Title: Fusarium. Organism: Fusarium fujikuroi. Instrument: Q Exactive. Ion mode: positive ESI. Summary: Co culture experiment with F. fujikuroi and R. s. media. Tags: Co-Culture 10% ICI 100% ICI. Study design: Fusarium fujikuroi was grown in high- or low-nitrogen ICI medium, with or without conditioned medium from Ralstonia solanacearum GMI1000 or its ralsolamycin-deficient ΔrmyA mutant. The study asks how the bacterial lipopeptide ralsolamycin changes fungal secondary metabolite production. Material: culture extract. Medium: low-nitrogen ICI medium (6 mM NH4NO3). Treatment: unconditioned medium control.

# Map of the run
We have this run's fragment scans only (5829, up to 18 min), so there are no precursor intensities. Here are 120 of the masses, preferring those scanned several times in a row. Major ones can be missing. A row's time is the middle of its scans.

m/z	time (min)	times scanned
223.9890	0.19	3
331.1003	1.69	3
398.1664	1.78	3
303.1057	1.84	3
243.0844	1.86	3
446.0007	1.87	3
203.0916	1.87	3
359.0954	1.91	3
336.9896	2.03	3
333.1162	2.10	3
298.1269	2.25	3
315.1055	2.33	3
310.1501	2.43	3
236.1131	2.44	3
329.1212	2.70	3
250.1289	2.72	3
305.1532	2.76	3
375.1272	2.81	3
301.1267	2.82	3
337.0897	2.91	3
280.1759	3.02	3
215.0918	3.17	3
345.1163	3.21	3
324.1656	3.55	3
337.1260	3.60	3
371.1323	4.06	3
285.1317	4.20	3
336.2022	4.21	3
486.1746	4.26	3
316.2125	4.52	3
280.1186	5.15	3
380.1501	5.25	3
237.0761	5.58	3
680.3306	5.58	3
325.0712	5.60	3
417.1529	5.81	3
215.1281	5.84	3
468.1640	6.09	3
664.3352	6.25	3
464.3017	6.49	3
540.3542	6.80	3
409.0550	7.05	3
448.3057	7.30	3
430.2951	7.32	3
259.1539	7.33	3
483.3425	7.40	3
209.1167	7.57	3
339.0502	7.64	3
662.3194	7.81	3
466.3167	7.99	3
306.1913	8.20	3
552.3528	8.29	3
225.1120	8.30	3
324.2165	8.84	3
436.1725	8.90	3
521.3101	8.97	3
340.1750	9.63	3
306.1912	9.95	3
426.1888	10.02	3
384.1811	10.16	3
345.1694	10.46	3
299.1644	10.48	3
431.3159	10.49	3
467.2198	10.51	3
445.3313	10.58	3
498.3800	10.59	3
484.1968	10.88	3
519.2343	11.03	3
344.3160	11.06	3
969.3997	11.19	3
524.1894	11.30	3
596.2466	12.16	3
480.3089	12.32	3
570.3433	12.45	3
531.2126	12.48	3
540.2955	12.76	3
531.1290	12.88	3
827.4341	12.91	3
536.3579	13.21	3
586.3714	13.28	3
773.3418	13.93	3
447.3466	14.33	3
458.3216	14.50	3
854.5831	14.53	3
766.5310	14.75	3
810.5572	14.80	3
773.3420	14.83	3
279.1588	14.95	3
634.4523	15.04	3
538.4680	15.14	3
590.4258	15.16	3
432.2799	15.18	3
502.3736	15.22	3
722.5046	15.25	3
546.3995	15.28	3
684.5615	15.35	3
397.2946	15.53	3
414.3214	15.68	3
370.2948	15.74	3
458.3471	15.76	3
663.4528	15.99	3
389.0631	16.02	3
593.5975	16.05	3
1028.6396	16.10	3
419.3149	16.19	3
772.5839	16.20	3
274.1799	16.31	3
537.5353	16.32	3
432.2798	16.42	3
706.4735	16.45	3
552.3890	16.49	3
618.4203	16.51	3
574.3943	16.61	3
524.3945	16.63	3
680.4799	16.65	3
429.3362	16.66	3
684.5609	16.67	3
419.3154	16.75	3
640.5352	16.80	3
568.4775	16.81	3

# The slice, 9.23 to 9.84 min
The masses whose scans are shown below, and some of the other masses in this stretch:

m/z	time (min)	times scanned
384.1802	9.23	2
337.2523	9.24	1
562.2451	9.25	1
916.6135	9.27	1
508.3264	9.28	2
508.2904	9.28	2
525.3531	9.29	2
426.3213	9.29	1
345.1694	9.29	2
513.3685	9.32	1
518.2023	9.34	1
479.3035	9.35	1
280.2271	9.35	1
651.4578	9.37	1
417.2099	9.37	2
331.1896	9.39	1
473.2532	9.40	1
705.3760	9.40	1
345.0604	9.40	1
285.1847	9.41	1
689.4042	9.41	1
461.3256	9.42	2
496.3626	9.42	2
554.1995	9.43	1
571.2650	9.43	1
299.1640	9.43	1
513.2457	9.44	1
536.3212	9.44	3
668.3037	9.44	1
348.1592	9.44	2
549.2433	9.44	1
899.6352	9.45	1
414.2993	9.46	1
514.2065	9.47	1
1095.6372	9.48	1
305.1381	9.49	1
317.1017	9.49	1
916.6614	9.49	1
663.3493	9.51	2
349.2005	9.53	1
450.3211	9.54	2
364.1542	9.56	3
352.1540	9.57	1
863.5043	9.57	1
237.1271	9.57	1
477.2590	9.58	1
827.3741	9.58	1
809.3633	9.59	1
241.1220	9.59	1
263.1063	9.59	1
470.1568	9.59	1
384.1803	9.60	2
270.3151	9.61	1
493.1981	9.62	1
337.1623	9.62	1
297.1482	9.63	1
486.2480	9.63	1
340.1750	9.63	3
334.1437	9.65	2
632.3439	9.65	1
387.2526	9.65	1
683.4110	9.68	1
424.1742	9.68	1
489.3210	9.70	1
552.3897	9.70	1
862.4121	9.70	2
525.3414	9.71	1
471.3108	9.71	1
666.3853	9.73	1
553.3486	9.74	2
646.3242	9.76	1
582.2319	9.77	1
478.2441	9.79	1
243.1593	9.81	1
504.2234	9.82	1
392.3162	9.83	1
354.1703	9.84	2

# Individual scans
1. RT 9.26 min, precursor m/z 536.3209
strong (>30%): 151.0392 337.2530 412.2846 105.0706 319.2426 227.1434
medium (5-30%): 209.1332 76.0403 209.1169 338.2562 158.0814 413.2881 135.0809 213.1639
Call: Small ions: 135.0809 C9H11O+, 105.0706 C8H9+, 76.0403 C2H6NO2+.

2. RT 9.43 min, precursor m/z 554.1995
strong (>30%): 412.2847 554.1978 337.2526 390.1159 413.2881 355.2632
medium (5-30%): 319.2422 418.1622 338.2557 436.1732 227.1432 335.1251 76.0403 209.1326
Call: Small ions: 76.0403 C2H6NO2+.

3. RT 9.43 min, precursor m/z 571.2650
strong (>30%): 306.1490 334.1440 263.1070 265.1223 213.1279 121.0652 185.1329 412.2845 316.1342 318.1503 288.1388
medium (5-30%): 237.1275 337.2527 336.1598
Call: Small ions: 121.0652 C8H9O+. Candidate ion formulas, none certain: C30H39N2O9+ 0.27.

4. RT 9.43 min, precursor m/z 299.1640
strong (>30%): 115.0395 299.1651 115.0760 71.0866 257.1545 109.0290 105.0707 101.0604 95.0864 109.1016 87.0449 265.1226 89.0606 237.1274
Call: Neutral losses: C2H2O to 257.1545. Small ions: 115.0760 C6H11O2+, 115.0395 C5H7O3+, 109.1016 C8H13+, 109.0290 C6H5O2+, 105.0707 C8H9+, 101.0604 C5H9O2+, 95.0864 C7H11+, 89.0606 C4H9O2+, 87.0449 C4H7O2+.

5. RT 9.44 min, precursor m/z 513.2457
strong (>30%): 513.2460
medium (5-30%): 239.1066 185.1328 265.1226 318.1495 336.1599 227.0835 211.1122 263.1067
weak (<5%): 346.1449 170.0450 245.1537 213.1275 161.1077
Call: Small ions: 161.1077 C10H13N2+.

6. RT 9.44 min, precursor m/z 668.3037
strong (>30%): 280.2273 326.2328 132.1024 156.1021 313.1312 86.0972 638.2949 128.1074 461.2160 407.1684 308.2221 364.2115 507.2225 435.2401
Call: Best ion formula, uncertain: C35H43N5NaO7+. Another ion of the same compound would help confirm this.
Fragment ions: 86.0972 = C5H12N+; 128.1074 = C7H14NO+; 132.1024 = C6H14NO2+; 156.1021 = C8H14NO2+; 280.2273 = C17H30NO2+; 461.2160 = C24H30N4NaO4+; 507.2225 = C25H32N4NaO6+; 638.2949 = C34H41N5NaO6+ (CH2O lost)

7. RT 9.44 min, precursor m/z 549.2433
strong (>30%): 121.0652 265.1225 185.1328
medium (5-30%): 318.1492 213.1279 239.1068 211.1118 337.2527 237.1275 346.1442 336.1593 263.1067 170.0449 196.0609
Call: Small ions: 121.0652 C8H9O+.

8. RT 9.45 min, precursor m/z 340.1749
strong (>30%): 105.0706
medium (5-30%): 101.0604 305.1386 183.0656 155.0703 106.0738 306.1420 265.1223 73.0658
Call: Ion C17H26NO6+, likely [M+NH4]+ of C17H22O6; structure open.
Fragment ions: 73.0658 = C4H9O+; 101.0604 = C5H9O2+; 105.0706 = C8H9+; 155.0703 = C8H11O3+; 183.0656 = C9H11O4+; 305.1386 = C17H21O5+ (H2O + NH3 lost)

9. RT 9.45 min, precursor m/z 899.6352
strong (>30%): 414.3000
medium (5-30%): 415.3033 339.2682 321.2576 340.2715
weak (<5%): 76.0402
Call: Ion formula C52H87N2O10+; adduct and structure open. Likely class: Steroids and steroid derivatives.
Fragment ions: 76.0402 = C2H6NO2+; 321.2576 = C24H33+; 339.2682 = C24H35O+; 414.3000 = C26H40NO3+

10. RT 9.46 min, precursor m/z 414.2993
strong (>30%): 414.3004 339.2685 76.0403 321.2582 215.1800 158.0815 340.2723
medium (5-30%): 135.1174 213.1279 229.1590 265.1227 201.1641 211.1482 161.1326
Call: Ion formula C26H40NO3+; adduct and structure open. Likely class: Steroids and steroid derivatives. Possibly formed in the source.
Fragment ions: 76.0403 = C2H6NO2+; 135.1174 = C10H15+; 158.0815 = C7H12NO3+; 161.1326 = C12H17+; 201.1641 = C15H21+; 211.1482 = C16H19+; 213.1279 = C15H17O+; 215.1800 = C16H23+; 229.1590 = C16H21O+; 321.2582 = C24H33+ (C2H7NO3 lost); 339.2685 = C24H35O+ (C2H5NO2 lost); 414.3004 = precursor

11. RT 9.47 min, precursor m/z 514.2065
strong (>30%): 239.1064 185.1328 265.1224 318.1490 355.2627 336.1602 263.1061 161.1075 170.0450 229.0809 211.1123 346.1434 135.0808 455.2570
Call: Small ions: 161.1075 C10H13N2+, 135.0808 C9H11O+.

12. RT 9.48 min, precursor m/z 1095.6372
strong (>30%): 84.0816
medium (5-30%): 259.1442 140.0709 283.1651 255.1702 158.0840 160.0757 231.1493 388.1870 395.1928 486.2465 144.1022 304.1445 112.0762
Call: Small ions: 112.0762 C6H10NO+, 84.0816 C5H10N+.

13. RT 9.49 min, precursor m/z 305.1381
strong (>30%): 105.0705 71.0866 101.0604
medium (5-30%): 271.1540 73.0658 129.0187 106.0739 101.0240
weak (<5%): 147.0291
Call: Ion formula C17H21O5+; adduct and structure open.
Fragment ions: 71.0866 = C5H11+; 73.0658 = C4H9O+; 101.0240 = C4H5O3+; 101.0604 = C5H9O2+; 105.0705 = C8H9+; 129.0187 = C5H5O4+; 147.0291 = C5H7O5+

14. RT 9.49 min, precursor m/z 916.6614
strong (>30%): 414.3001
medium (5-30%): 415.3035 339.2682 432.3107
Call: Ion formula C52H90N3O10+; adduct and structure open. Another ion of the same compound would help confirm this.
Fragment ions: 339.2682 = C24H35O+; 414.3001 = C26H40NO3+; 432.3107 = C26H42NO4+

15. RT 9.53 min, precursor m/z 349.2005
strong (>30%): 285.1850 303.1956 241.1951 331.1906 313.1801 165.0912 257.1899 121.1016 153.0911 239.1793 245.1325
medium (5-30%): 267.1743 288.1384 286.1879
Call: Ion C20H29O5+, likely [M+H]+ of C20H28O5; structure open.
Possible structures for C20H28O5 [M+H]+ (probability): 0.15 Gibberellin A53, C=C1CC23CC1(O)CCC2C1(C)CCCC(C)(C(=O)O)C1C3C(=O)O; 0.11 Gibberellin A14, C=C1CC23CC1CCC2C1(C)CCC(O)C(C)(C(=O)O)C1C3C(=O)O; 0.06 C=C1CC23CC1CCC2C1(CO)CCCC(C)(C(=O)O)C1C3C(=O)O; 0.06 Gibberellin A112, C=C1CC23CC1C(O)CC2C1(C)CCCC(C)(C(=O)O)C1C3C(=O)O; 0.04 gibberellin A110, C=C1CC23CC1CCC2C1(C)CC(O)CC(C)(C(=O)O)C1C3C(=O)O; 0.58 something else
Fragment ions: 121.1016 = C9H13+; 153.0911 = C9H13O2+; 165.0912 = C10H13O2+; 239.1793 = C18H23+; 241.1951 = C18H25+; 245.1325 = C19H17+; 257.1899 = C18H25O+ (C2H4O4 lost); 267.1743 = C19H23O+; 285.1850 = C19H25O2+ (CH2O2 + H2O lost); 303.1956 = C19H27O3+ (CH2O2 lost); 313.1801 = C20H25O3+ (2 H2O lost); 331.1906 = C20H27O4+ (H2O lost)

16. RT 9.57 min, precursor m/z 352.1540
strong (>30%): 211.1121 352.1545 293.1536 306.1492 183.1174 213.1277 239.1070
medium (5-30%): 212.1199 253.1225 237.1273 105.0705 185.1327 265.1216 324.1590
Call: Ion formula C21H22NO4+; adduct and structure open.
Fragment ions: 105.0705 = C8H9+; 183.1174 = C14H15+; 185.1327 = C14H17+; 211.1121 = C15H15O+; 212.1199 = C15H16O+•; 213.1277 = C15H17O+; 237.1273 = C17H17O+; 239.1070 = C16H15O2+; 253.1225 = C17H17O2+ (C4H5NO2 lost); 293.1536 = C20H21O2+ (CHNO2 lost); 306.1492 = C20H20NO2+ (CH2O2 lost); 324.1590 = C20H22NO3+ (CO lost); 352.1545 = precursor

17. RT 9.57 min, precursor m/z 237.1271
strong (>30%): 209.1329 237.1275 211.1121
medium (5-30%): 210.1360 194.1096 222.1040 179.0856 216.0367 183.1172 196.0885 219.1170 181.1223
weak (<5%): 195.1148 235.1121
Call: Best ion formula, uncertain: C17H17O+.
Fragment ions: 179.0856 = C14H11+ (C3H6O lost); 183.1172 = C14H15+ (C3H2O lost); 194.1096 = C15H14+•; 209.1329 = C16H17+ (CO lost); 211.1121 = C15H15O+ (C2H2 lost); 219.1170 = C17H15+ (H2O lost); 222.1040 = C16H14O+•; 237.1275 = precursor

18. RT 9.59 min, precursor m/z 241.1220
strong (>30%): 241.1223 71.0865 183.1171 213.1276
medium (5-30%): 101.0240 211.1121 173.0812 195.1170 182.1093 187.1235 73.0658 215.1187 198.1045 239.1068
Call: Ion formula C16H17O2+; adduct and structure open. Possibly formed in the source.
Fragment ions: 71.0865 = C5H11+; 73.0658 = C4H9O+; 182.1093 = C14H14+•; 183.1171 = C14H15+ (C2H2O2 lost); 195.1170 = C15H15+ (CH2O2 lost); 211.1121 = C15H15O+ (CH2O lost); 213.1276 = C15H17O+ (CO lost); 241.1223 = precursor

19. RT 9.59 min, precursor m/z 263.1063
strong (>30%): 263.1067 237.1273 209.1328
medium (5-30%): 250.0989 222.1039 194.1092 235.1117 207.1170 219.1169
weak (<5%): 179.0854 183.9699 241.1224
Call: Best ion formula, uncertain: C18H15O2+. Possibly formed in the source. Some main peaks are unassigned, so the spectrum may be mixed.

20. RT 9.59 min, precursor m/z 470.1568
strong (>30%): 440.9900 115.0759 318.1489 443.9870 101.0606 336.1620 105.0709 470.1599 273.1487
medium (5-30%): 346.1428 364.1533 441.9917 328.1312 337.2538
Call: Small ions: 115.0759 C6H11O2+, 105.0709 C8H9+, 101.0606 C5H9O2+.

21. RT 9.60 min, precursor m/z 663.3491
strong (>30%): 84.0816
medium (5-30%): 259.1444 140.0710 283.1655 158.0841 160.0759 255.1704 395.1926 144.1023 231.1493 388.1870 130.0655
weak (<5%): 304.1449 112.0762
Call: Best ion formula, uncertain: C35H47N6O7+.
Fragment ions: 84.0816 = C5H10N+; 112.0762 = C6H10NO+; 130.0655 = C9H8N+; 140.0710 = C7H10NO2+; 144.1023 = C7H14NO2+; 160.0759 = C10H10NO+; 231.1493 = C14H19N2O+; 255.1704 = C13H23N2O3+; 259.1444 = C15H19N2O2+; 283.1655 = C14H23N2O4+; 304.1449 = C19H18N3O+; 388.1870 = C20H26N3O5+; 395.1926 = C18H27N4O6+

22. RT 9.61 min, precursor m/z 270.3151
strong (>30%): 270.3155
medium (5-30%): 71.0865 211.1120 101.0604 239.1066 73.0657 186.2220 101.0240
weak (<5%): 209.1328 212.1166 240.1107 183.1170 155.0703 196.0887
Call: Ion formula C18H40N+; adduct and structure open.

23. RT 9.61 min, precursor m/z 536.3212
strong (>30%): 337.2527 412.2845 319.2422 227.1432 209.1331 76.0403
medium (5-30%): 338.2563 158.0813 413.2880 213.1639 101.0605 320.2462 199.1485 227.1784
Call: Small ions: 101.0605 C5H9O2+, 76.0403 C2H6NO2+.

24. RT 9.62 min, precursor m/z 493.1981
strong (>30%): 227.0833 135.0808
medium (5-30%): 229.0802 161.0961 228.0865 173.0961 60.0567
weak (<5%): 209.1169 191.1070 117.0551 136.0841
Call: Best ion formula, uncertain: C26H34ClO7+. Likely class: Benzene and substituted derivatives.
Fragment ions: 117.0551 = C5H9O3+; 135.0808 = C9H11O+; 161.0961 = C11H13O+; 173.0961 = C12H13O+; 191.1070 = C12H15O2+; 209.1169 = C12H17O3+; 227.0833 = C12H16ClO2+

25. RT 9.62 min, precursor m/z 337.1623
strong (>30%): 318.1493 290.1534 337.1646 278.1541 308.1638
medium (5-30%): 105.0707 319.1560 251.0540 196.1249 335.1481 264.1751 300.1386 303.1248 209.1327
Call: Reads as calcium adduct ion (CaC16H29N2OS+).

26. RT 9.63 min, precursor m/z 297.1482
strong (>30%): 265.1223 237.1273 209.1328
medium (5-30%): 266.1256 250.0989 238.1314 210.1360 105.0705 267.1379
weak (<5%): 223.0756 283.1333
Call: Ion formula C19H21O3+; adduct and structure open.
Fragment ions: 105.0705 = C8H9+; 209.1328 = C16H17+ (C3H4O3 lost); 223.0756 = C15H11O2+ (C4H10O lost); 237.1273 = C17H17O+ (C2H4O2 lost); 250.0989 = C17H14O2+•; 265.1223 = C18H17O2+ (CH4O lost); 267.1379 = C18H19O2+ (CH2O lost); 283.1333 = C18H19O3+ (CH2 lost)

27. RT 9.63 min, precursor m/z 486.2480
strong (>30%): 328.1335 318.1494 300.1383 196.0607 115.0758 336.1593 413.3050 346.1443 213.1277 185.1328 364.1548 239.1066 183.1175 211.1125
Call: Best ion formula, uncertain: C27H36NO7+.
Fragment ions: 115.0758 = C6H11O2+; 183.1175 = C14H15+; 185.1328 = C14H17+; 196.0607 = C9H10NO4+; 211.1125 = C15H15O+; 213.1277 = C15H17O+; 239.1066 = C16H15O2+; 336.1593 = C21H22NO3+

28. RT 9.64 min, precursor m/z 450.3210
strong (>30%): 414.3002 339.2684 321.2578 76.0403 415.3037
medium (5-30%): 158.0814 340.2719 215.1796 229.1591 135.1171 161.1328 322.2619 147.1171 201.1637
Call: Glycoursodeoxycholic acid, CC(CCC(=O)NCC(=O)O)C1CCC2C3C(O)CC4CC(O)CCC4(C)C3CCC12C or a close isomer (C26H43NO5, [M+H]+). Likely class: Steroids and steroid derivatives.
Possible structures for C26H43NO5 [M+H]+ (probability): 0.35 Glycoursodeoxycholic acid, CC(CCC(=O)NCC(=O)O)C1CCC2C3C(O)CC4CC(O)CCC4(C)C3CCC12C; 0.10 glycodeoxycholic acid, CC(CCC(=O)NCC(=O)O)C1CCC2C3CCC4CC(O)CCC4(C)C3CC(O)C12C; 0.05 Glycohyodeoxycholic acid, CC(CCC(=O)NCC(=O)O)C1CCC2C3CC(O)C4CC(O)CCC4(C)C3CCC12C; 0.50 something else
Fragment ions: 76.0403 = C2H6NO2+; 135.1171 = C10H15+; 147.1171 = C11H15+; 158.0814 = C7H12NO3+; 161.1328 = C12H17+; 201.1637 = C15H21+; 215.1796 = C16H23+; 229.1591 = C16H21O+; 321.2578 = C24H33+; 339.2684 = C24H35O+; 414.3002 = C26H40NO3+ (2 H2O lost)

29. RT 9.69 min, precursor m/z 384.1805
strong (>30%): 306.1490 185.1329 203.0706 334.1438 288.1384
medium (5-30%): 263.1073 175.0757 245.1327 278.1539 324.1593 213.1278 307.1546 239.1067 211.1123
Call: Best ion formula, uncertain: C22H26NO5+.
Fragment ions: 175.0757 = C11H11O2+; 185.1329 = C14H17+; 203.0706 = C12H11O3+; 211.1123 = C15H15O+; 213.1278 = C15H17O+; 239.1067 = C16H15O2+; 245.1327 = C19H17+; 263.1073 = C18H15O2+; 278.1539 = C19H20NO+; 288.1384 = C20H18NO+; 306.1490 = C20H20NO2+ (C2H6O3 lost); 324.1593 = C20H22NO3+ (C2H4O2 lost); 334.1438 = C21H20NO3+

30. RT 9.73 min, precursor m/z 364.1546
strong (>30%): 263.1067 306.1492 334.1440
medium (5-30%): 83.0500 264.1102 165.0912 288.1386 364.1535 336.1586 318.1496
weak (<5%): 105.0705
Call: Best ion formula, uncertain: C22H22NO4+.
Fragment ions: 83.0500 = C5H7O+; 105.0705 = C8H9+; 165.0912 = C10H13O2+; 263.1067 = C18H15O2+; 288.1386 = C20H18NO+ (C2H4O3 lost); 306.1492 = C20H20NO2+ (C2H2O2 lost); 318.1496 = C21H20NO2+ (CH2O2 lost); 334.1440 = C21H20NO3+ (CH2O lost); 364.1535 = precursor

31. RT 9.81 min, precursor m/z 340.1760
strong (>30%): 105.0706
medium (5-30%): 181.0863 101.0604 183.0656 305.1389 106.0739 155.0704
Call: Ion C17H26NO6+, likely [M+NH4]+ of C17H22O6; structure open.
Fragment ions: 101.0604 = C5H9O2+; 105.0706 = C8H9+; 155.0704 = C8H11O3+; 181.0863 = C10H13O3+; 183.0656 = C9H11O4+; 305.1389 = C17H21O5+ (H2O + NH3 lost)

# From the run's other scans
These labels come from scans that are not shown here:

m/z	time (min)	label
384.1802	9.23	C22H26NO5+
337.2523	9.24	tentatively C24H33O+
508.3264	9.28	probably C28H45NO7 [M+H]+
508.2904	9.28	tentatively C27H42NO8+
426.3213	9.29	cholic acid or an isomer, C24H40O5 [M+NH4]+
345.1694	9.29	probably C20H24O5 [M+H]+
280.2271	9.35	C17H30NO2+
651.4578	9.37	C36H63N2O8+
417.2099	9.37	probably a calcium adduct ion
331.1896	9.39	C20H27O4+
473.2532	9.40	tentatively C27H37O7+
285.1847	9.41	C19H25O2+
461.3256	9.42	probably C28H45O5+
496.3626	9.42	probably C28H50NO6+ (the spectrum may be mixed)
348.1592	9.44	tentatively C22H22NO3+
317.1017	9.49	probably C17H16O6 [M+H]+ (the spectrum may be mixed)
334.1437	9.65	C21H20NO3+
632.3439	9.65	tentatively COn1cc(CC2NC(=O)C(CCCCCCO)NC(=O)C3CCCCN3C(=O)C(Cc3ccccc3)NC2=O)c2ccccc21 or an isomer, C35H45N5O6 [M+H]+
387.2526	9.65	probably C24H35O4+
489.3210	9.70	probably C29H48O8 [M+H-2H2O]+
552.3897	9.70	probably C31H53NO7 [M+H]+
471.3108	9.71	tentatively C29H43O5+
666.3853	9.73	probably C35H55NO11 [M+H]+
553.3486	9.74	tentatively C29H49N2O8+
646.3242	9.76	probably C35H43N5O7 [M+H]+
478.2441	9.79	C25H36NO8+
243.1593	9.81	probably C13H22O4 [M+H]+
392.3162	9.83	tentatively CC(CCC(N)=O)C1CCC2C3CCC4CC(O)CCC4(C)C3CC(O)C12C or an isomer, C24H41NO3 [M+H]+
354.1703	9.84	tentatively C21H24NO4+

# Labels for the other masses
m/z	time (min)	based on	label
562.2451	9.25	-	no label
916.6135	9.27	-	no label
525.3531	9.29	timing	probably [M+NH4]+ of the molecule that gives 508.3264 (C28H45NO7)
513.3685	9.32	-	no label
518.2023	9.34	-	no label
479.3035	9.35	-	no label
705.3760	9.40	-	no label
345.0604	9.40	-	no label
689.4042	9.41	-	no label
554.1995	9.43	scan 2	no label
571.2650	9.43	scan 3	no label
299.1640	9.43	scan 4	no label
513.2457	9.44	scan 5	no label
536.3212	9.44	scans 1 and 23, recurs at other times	no label (perhaps background, or a peak's tail)
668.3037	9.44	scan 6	tentatively C35H43N5NaO7+
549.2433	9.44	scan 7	no label
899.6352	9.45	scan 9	C52H87N2O10+
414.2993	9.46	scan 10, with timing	probably [M+H-2H2O]+ of the molecule that gives 450.3211 (Glycoursodeoxycholic acid or an isomer)
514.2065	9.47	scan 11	no label
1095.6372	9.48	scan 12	no label
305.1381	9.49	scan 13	C17H21O5+
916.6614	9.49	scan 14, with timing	probably [2M+NH4]+ of the molecule that gives 450.3211 (Glycoursodeoxycholic acid or an isomer)
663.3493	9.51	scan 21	tentatively C35H47N6O7+
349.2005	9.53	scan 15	probably C20H28O5 [M+H]+
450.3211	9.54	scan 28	Glycoursodeoxycholic acid or an isomer, C26H43NO5 [M+H]+
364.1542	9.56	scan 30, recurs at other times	tentatively C22H22NO4+ (perhaps background, or a peak's tail)
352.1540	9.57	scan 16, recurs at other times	C21H22NO4+ (perhaps background, or a peak's tail)
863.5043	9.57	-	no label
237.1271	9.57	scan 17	tentatively C17H17O+
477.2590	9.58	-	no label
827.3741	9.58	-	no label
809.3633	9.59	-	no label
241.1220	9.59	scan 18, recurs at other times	C16H17O2+ (perhaps background, or a peak's tail)
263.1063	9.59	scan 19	tentatively C18H15O2+ (the spectrum may be mixed)
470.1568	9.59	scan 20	no label
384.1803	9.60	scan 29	tentatively C22H26NO5+
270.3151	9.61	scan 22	probably C18H40N+
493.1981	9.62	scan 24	tentatively C26H34ClO7+
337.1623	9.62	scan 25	probably a calcium adduct ion
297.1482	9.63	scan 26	C19H21O3+
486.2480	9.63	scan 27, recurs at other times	tentatively C27H36NO7+ (perhaps background, or a peak's tail)
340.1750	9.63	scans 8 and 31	probably C17H22O6 [M+NH4]+
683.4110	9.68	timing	probably [M+NH4]+ of the molecule that gives 666.3853 (C35H55NO11)
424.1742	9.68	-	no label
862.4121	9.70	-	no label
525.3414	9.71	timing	probably [M+H]+ of the molecule that gives 489.3210 (C29H48O8)
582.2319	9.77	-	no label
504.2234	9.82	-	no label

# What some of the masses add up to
- At 9.28 min, 2 masses probably come from one molecule, C28H45NO7: 508.3264 [M+H]+ and 525.3531 [M+NH4]+.
- At 9.54 min, 3 masses probably come from one molecule, Glycoursodeoxycholic acid or an isomer (C26H43NO5): 450.3211 [M+H]+, 414.2993 [M+H-2H2O]+ and 916.6614 [2M+NH4]+.
- At 9.70 min, 2 masses probably come from one molecule, C29H48O8: 489.3210 [M+H-2H2O]+ and 525.3414 [M+H]+.
- At 9.73 min, 2 masses probably come from one molecule, C35H55NO11: 666.3853 [M+H]+ and 683.4110 [M+NH4]+.